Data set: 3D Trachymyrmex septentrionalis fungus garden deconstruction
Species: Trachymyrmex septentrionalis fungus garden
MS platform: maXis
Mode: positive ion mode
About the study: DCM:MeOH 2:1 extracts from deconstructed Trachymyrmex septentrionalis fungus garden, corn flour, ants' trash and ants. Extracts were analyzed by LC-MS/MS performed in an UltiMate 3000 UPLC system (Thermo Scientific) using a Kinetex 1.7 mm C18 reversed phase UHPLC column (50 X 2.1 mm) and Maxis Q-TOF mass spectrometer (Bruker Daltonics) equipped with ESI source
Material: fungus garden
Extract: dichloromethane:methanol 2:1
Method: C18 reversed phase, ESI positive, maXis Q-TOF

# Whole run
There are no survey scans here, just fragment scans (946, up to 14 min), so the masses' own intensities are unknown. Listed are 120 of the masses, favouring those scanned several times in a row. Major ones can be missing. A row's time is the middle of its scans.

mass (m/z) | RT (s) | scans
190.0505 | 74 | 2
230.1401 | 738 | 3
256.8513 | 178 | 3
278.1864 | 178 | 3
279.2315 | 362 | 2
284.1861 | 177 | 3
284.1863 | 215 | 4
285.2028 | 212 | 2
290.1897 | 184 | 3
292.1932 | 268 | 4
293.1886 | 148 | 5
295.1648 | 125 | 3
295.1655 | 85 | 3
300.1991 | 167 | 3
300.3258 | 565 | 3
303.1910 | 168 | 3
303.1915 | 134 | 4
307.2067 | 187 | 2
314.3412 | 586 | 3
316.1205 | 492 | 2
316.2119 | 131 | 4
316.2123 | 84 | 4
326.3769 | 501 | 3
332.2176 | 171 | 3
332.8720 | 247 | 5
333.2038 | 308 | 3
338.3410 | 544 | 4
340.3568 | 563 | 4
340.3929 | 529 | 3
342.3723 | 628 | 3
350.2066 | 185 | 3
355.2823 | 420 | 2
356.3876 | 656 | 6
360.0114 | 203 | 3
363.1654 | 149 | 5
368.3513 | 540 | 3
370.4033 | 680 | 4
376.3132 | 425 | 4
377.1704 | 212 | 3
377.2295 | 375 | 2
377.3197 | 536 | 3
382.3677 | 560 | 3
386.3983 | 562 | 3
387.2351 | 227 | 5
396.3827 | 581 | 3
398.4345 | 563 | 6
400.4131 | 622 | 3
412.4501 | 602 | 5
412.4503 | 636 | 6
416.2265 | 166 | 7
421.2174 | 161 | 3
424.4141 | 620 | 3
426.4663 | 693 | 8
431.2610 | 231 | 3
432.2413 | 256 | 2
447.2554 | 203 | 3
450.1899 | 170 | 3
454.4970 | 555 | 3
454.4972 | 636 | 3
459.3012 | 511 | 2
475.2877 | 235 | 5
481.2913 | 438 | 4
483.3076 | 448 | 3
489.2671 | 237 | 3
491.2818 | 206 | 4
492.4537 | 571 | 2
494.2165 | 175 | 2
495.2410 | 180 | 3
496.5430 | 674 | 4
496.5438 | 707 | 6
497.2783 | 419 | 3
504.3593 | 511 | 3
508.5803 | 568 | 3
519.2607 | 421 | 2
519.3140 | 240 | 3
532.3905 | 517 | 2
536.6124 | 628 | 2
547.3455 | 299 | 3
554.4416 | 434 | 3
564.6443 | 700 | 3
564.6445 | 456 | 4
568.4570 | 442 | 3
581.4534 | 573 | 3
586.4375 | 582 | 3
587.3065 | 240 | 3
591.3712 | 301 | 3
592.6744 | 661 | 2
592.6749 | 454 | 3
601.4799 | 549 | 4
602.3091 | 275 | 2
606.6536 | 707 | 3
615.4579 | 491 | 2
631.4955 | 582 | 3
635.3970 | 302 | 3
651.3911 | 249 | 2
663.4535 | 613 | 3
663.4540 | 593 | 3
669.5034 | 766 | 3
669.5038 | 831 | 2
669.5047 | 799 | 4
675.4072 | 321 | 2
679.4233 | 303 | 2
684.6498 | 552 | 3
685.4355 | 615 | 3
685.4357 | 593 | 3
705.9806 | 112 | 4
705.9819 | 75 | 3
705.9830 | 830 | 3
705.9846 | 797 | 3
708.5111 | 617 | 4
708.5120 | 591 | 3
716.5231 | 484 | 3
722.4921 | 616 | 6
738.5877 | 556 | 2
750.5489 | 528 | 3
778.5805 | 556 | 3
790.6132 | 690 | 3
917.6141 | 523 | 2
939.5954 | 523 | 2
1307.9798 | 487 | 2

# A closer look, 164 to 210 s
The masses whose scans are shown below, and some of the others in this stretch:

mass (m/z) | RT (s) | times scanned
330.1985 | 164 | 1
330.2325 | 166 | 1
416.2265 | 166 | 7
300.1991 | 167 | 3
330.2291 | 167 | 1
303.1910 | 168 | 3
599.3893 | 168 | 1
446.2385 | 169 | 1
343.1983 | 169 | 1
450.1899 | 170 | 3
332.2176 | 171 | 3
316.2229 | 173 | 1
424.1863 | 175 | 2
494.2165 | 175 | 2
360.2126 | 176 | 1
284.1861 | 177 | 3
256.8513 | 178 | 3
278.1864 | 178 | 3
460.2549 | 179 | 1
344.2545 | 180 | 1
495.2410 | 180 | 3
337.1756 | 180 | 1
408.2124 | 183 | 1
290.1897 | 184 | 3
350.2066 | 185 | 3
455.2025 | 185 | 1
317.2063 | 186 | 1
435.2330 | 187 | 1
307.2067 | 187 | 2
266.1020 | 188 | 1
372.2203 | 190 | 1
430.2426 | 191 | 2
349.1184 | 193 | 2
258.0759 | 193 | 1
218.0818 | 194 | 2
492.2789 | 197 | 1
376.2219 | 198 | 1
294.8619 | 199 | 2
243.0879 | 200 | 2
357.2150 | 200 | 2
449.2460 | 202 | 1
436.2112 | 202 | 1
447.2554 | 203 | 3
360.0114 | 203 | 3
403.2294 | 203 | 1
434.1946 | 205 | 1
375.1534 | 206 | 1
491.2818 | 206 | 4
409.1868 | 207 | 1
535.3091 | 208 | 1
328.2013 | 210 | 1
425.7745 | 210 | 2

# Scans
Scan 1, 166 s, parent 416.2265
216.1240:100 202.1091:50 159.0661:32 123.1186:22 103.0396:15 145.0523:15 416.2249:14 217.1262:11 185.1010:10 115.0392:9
Ion C20H34NO8+, likely [M+H]+ of C20H33NO8; structure open. (p = 0.93).
Ranked candidates for C20H33NO8 [M+H]+:
- COC(=O)CCC(=O)OCCN1C(C)(C)CC(OC(=O)CCC(=O)O)CC1(C)C (in silico) 17%
- something else 83%
Peaks:
- 103.0396 C4H7O3+
- 115.0392 C5H7O3+
- 145.0523 C9H7NO+•
- 159.0661 C7H11O4+
- 202.1091 C9H16NO4+
- 216.1240 C10H18NO4+
- 416.2249 C20H34NO8+ (precursor)

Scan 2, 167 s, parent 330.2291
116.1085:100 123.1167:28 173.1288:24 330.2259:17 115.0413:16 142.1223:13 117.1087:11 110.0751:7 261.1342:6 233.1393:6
Best ion formula, uncertain: C17H32NO5+. This scan alone may not settle the call. Much of the strong signal is not assigned to this ion.

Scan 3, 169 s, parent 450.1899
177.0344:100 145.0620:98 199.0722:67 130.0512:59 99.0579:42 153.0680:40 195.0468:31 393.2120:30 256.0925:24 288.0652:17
Ion C18H32N3O8S+, likely [M+H]+ of C18H31N3O8S; structure open. (p = 0.97). Class: Carboxylic acids and derivatives.
Peaks:
- 130.0512 C5H8NO3+
- 145.0620 C5H9N2O3+
- 195.0468 C8H9N3OS+•
- 199.0722 C8H11N2O4+
- 288.0652 C10H14N3O5S+ (C8H18O3 lost)

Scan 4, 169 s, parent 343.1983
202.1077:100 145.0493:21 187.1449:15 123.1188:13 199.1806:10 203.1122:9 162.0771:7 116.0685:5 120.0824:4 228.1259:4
Best ion formula, uncertain: C15H27N4O5+. The call may need more than this one scan. (p = 0.61).
Peaks:
- 145.0493 C6H9O4+ (C9H18N4O lost)
- 162.0771 C6H12NO4+ (C9H15N3O lost)
- 187.1449 C9H19N2O2+ (C6H8N2O3 lost)
- 199.1806 C11H23N2O+ (C4H4N2O4 lost)
- 202.1077 C9H16NO4+ (C6H11N3O lost)

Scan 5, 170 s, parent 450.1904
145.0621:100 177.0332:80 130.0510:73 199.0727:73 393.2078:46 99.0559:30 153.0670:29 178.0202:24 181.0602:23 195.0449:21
Ion C18H32N3O8S+, likely [M+H]+ of C18H31N3O8S; structure open. (p = 0.97). Class: Carboxylic acids and derivatives.
Peaks:
- 99.0559 C4H7N2O+
- 130.0510 C5H8NO3+
- 145.0621 C5H9N2O3+
- 153.0670 C7H9N2O2+
- 178.0202 C8H6N2OS+•
- 181.0602 C8H9N2O3+
- 199.0727 C8H11N2O4+

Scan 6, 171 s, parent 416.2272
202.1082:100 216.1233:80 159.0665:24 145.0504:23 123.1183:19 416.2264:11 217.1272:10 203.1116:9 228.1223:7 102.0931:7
Ion C20H34NO8+, likely [M+H]+ of C20H33NO8; structure open. (p = 0.97).
Ranked candidates for C20H33NO8 [M+H]+:
- COC(=O)CCC(=O)OCCN1C(C)(C)CC(OC(=O)CCC(=O)O)CC1(C)C (in silico) 17%
- something else 83%
Peaks:
- 123.1183 C9H15+
- 145.0504 C6H9O4+
- 159.0665 C7H11O4+
- 202.1082 C9H16NO4+
- 216.1233 C10H18NO4+
- 228.1223 C11H18NO4+ (C9H16O4 lost)
- 416.2264 C20H34NO8+ (precursor)

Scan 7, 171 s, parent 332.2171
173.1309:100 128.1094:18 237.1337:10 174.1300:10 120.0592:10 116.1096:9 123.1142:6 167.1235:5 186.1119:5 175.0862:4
Best ion formula, uncertain: C15H30N3O5+.

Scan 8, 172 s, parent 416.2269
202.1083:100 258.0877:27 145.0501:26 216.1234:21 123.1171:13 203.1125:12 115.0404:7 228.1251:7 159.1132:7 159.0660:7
Ion C20H34NO8+, likely [M+H]+ of C20H33NO8; structure open. This scan alone may not settle the call. (p = 0.92).
Ranked candidates for C20H33NO8 [M+H]+:
- COC(=O)CCC(=O)OCCN1C(C)(C)CC(OC(=O)CCC(=O)O)CC1(C)C (in silico) 16%
- something else 84%
Peaks:
- 115.0404 C5H7O3+
- 123.1171 C9H15+
- 145.0501 C6H9O4+
- 159.0660 C7H11O4+
- 202.1083 C9H16NO4+
- 216.1234 C10H18NO4+
- 228.1251 C11H18NO4+ (C9H16O4 lost)

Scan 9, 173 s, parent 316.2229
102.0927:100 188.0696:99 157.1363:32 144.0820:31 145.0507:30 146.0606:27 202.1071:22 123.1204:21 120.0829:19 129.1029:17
Small ions: 102.0927 C5H12NO+.

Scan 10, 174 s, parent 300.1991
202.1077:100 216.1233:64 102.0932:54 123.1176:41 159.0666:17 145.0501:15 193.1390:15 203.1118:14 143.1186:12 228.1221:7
Probably not a sample metabolite as such: magnesium adduct ion, MgC12H31NO4Na+. (p = 0.56)

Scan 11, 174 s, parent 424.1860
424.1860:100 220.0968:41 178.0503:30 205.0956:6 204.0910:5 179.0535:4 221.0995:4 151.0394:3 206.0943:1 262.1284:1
Ion C23H26N3O5+, likely [M+H]+ of C23H25N3O5; structure open. (p = 0.82).
Peaks:
- 151.0394 C8H7O3+
- 178.0503 C9H8NO3+
- 204.0910 C11H12N2O2+•
- 220.0968 C12H14NO3+
- 424.1860 C23H26N3O5+ (precursor)

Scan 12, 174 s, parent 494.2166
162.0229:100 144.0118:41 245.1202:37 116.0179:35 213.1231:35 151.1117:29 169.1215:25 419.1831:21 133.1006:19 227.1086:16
Ion C20H36N3O9S+, likely [M+H]+ of C20H35N3O9S; structure open. (p = 0.89). Class: Carboxylic acids and derivatives.
Ranked candidates for C20H35N3O9S [M+H]+:
- NC(CCC(=O)NC(CSC(CCCCCCCO)CC(=O)O)C(=O)NCC(=O)O)C(=O)O (in silico) 18%
- something else 82%
Peaks:
- 116.0179 C4H6NOS+
- 133.1006 C10H13+
- 144.0118 C5H6NO2S+
- 151.1117 C10H15O+
- 162.0229 C5H8NO3S+
- 213.1231 C10H17N2O3+
- 227.1086 C15H15O2+

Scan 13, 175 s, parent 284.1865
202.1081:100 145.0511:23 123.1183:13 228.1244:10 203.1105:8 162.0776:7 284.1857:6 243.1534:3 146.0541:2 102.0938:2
Precursor loses C4H8 to 228.1244. Candidate ion formulas, none certain: C15H26NO4+, score 0.59. Assuming C15H26NO4+: assigned ions: 228.1244 C11H18NO4+, 202.1081 C9H16NO4+, 162.0776 C6H12NO4+, 145.0511 C6H9O4+, 123.1183 C9H15+.

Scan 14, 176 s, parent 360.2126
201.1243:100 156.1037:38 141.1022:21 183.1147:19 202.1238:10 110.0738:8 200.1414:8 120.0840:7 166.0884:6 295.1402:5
Ion C16H30N3O6+, likely [M+H]+ of C16H29N3O6; structure open. (p = 0.73).
Peaks:
- 141.1022 C7H13N2O+
- 183.1147 C9H15N2O2+ (C7H15NO4 lost)
- 201.1243 C9H17N2O3+ (C7H13NO3 lost)
- 202.1238 C13H16NO+

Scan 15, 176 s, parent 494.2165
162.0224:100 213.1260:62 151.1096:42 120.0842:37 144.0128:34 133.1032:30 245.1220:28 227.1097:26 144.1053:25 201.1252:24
Ion C20H36N3O9S+, likely [M+H]+ of C20H35N3O9S; structure open. (p = 0.86). Class: Carboxylic acids and derivatives. This scan alone may not settle the call.
Ranked candidates for C20H35N3O9S [M+H]+:
- NC(CCC(=O)NC(CSC(CCCCCCCO)CC(=O)O)C(=O)NCC(=O)O)C(=O)O (in silico) 14%
- something else 86%
Peaks:
- 120.0842 C5H14NS+
- 144.0128 C5H6NO2S+
- 162.0224 C5H8NO3S+
- 201.1252 C9H17N2O3+
- 213.1260 C13H15N3+•
- 245.1220 C12H21O3S+

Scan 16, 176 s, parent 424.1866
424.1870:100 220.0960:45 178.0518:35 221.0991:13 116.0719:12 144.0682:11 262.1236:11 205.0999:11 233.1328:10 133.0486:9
Best ion formula, uncertain: C23H26N3O5+. This scan alone may not settle the call.

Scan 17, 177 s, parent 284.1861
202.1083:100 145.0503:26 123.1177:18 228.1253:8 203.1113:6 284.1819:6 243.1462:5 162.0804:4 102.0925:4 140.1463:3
Candidate ion formulas, none certain: C15H26NO4+, score 0.63. Assuming C15H26NO4+: peaks explained: 228.1253 C11H18NO4+, 202.1083 C9H16NO4+, 145.0503 C6H9O4+, 123.1177 C9H15+.

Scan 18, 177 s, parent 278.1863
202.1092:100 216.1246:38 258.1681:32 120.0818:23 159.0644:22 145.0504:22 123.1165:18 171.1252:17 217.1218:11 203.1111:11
Small ions: 120.0818 C8H10N+. Possible markers: 120.0818 (phenylalanine immonium).

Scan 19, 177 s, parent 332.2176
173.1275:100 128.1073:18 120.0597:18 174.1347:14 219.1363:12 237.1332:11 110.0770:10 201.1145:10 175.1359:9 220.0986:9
Best ion formula, uncertain: C15H30N3O5+.

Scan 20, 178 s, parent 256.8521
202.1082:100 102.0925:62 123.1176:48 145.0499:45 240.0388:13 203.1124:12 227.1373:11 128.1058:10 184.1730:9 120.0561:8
Unassigned.

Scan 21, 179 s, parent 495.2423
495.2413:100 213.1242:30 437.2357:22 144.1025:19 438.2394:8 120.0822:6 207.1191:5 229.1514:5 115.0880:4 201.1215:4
Small ions: 120.0822 C8H10N+, 115.0880 C5H11N2O+. Possible markers: 120.0822 (phenylalanine immonium).

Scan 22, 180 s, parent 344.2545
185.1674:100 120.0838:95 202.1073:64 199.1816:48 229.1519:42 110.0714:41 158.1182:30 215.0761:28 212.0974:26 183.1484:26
No annotation.

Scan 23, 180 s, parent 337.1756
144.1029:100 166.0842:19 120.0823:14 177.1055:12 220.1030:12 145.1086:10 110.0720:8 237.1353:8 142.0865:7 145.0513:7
Small ions: 144.1029 C7H14NO2+.

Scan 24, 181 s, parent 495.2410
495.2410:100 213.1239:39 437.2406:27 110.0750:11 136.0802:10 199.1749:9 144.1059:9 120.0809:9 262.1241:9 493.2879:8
Small ions: 120.0809 C8H10N+. Possible markers: 120.0809 (phenylalanine immonium).

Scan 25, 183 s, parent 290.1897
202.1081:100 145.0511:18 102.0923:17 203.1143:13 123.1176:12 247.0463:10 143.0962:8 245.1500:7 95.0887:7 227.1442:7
Small ions: 123.1176 C9H15+, 102.0923 C5H12NO+.

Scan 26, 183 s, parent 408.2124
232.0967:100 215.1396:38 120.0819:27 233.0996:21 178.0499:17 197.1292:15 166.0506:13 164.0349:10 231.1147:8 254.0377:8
Ion C20H30N3O6+, likely [M+H]+ of C20H29N3O6; structure open. This scan alone may not settle the call. (p = 0.87).
Ranked candidates for C20H29N3O6 [M+H]+:
- Glu-Ile-Phe, CCC(C)C(NC(=O)C(N)CCC(=O)O)C(=O)NC(Cc1ccccc1)C(=O)O 6%
- Glu-Leu-Phe, CC(C)CC(NC(=O)C(N)CCC(=O)O)C(=O)NC(Cc1ccccc1)C(=O)O 4%
- something else 90%
Peaks:
- 120.0819 C8H10N+
- 164.0349 C8H6NO3+
- 166.0506 C8H8NO3+
- 178.0499 C9H8NO3+
- 197.1292 C10H17N2O2+
- 215.1396 C10H19N2O3+ (C10H11NO3 lost)
- 231.1147 C13H15N2O2+ (C7H15NO4 lost)
- 232.0967 C13H14NO3+ (C7H16N2O3 lost)

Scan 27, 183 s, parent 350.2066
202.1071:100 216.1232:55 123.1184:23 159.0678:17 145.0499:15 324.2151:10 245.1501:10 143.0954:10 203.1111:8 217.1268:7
Small ions: 123.1184 C9H15+. Candidate ion formulas, none certain: C18H28N3O4+, score 0.31.

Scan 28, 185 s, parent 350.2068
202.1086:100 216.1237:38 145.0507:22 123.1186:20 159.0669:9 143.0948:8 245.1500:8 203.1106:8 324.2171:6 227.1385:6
Candidate ion formulas, none certain: C18H28N3O4+, score 0.30.

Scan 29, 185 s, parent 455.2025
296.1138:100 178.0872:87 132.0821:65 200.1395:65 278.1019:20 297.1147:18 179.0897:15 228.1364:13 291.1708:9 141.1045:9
Small ions: 132.0821 C9H10N+.

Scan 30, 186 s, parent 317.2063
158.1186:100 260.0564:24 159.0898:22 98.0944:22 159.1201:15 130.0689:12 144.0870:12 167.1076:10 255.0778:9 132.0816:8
Ion C15H29N2O5+, likely [M+H]+ of C15H28N2O5; structure open. (p = 0.77). Class: Carboxylic acids and derivatives. This scan alone may not settle the call.
Peaks:
- 132.0816 C9H10N+
- 158.1186 C8H16NO2+ (C7H13NO3 lost)
- 167.1076 C10H15O2+ (C5H14N2O3 lost)

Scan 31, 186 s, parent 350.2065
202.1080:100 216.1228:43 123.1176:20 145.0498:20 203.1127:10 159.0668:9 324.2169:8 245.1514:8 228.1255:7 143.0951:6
Small ions: 123.1176 C9H15+. Candidate ion formulas, none certain: C18H28N3O4+, score 0.38.

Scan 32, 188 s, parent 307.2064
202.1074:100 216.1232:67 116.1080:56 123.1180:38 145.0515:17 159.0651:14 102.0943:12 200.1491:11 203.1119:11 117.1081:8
Small ions: 123.1180 C9H15+, 116.1080 C6H14NO+.

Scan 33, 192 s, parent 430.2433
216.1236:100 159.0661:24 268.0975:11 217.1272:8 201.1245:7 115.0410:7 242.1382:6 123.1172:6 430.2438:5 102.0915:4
Likely COC(=O)CCC(=O)OCCN1C(C)(C)CC(OC(=O)CCC(=O)OC)CC1(C)C (C21H35NO8, [M+H]+). (p = 0.75).
Ranked candidates for C21H35NO8 [M+H]+:
- COC(=O)CCC(=O)OCCN1C(C)(C)CC(OC(=O)CCC(=O)OC)CC1(C)C 75%
- something else 25%
Peaks:
- 102.0915 C5H12NO+
- 123.1172 C9H15+
- 159.0661 C7H11O4+ from *CCOC(=O)CCC(=O)OC
- 216.1236 C10H18NO4+
- 242.1382 C12H20NO4+ (C9H16O4 lost)
- 430.2438 C21H36NO8+ (precursor)

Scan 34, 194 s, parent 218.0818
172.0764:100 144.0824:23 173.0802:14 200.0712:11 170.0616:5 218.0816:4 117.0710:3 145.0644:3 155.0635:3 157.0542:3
Ion C12H12NO3+, likely [M+H]+ of C12H11NO3; structure open. (p = 0.94).
Peaks:
- 144.0824 C10H10N+ (C2H2O3 lost)
- 170.0616 C11H8NO+ (CH4O2 lost)
- 172.0764 C11H10NO+ (CH2O2 lost)
- 200.0712 C12H10NO2+ (H2O lost)
- 218.0816 C12H12NO3+ (precursor)

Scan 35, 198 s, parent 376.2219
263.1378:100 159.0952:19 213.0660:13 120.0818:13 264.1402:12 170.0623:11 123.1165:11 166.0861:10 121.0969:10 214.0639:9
Small ions: 121.0969 C4H13N2O2+, 120.0818 C8H10N+.

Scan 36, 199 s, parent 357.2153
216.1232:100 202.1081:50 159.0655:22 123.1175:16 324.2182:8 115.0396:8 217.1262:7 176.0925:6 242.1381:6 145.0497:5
Probably not a sample metabolite as such: magnesium adduct ion, MgC17H34N2O2Cl+. (p = 0.51)

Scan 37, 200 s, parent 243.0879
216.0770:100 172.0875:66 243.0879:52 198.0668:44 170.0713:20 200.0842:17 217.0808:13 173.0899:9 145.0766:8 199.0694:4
[M+H]+ of lumichrome (C12H10N4O2); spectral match. Cc1cc2nc3[nH]c(=O)[nH]c(=O)c3nc2cc1C. Belongs to Organoheterocyclic compounds > Pteridines and derivatives.
Peaks:
- 145.0766 C9H9N2+ (C3H2N2O2 lost)
- 170.0713 C10H8N3+ (C2H3NO2 lost)
- 172.0875 C10H10N3+ (C2HNO2 lost)
- 198.0668 C11H8N3O+ (CH3NO lost)
- 216.0770 C11H10N3O2+ (HCN lost)
- 243.0879 C12H11N4O2+ (precursor)

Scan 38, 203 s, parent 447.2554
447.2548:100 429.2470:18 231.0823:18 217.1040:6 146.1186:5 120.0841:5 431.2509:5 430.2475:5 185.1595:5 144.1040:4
Best ion formula, uncertain: C20H40NaO9+. This scan alone may not settle the call.

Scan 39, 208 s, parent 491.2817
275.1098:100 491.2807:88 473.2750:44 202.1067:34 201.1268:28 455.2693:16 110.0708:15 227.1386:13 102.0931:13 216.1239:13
Precursor loses H2O to 473.2750.

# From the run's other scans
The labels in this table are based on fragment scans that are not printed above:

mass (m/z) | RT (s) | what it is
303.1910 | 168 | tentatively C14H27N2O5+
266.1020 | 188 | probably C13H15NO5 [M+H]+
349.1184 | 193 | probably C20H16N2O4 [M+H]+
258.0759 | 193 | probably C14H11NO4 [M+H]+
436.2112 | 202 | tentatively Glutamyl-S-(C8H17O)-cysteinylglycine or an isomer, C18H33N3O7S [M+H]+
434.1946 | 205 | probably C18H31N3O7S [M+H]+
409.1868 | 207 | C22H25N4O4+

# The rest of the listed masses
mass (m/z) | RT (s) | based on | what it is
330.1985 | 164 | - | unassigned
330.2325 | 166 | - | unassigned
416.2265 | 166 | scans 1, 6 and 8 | probably C20H33NO8 [M+H]+
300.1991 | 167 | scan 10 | probably a magnesium adduct ion
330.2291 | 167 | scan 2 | tentatively C17H32NO5+ (the spectrum may be mixed)
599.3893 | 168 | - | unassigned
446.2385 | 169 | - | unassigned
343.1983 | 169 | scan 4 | tentatively C15H27N4O5+
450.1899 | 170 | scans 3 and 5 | probably C18H31N3O8S [M+H]+
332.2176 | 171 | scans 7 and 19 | tentatively C15H30N3O5+
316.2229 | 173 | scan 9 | unassigned
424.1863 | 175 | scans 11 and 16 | probably C23H25N3O5 [M+H]+
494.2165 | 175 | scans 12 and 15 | probably C20H35N3O9S [M+H]+
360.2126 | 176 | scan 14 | probably C16H29N3O6 [M+H]+
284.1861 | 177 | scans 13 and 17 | unassigned
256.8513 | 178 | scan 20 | unassigned
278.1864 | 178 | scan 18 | unassigned
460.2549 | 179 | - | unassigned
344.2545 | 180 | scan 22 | unassigned
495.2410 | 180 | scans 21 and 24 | unassigned
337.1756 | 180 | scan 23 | unassigned
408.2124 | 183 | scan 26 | probably C20H29N3O6 [M+H]+
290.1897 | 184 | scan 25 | unassigned
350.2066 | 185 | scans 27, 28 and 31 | unassigned
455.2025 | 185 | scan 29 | unassigned
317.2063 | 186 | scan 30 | probably C15H28N2O5 [M+H]+
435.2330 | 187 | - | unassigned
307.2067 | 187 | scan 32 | unassigned
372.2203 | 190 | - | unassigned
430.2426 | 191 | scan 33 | likely COC(=O)CCC(=O)OCCN1C(C)(C)CC(OC(=O)CCC(=O)OC)CC1(C)C, C21H35NO8 [M+H]+, usually a lab contaminant
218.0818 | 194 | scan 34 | probably C12H11NO3 [M+H]+
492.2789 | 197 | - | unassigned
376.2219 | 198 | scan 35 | unassigned
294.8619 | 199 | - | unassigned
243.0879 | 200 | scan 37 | putatively lumichrome, C12H10N4O2 [M+H]+
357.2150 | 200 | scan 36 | probably a magnesium adduct ion
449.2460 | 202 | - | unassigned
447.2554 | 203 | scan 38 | tentatively C20H40NaO9+
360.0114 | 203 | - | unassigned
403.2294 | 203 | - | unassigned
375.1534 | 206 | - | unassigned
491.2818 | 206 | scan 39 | unassigned
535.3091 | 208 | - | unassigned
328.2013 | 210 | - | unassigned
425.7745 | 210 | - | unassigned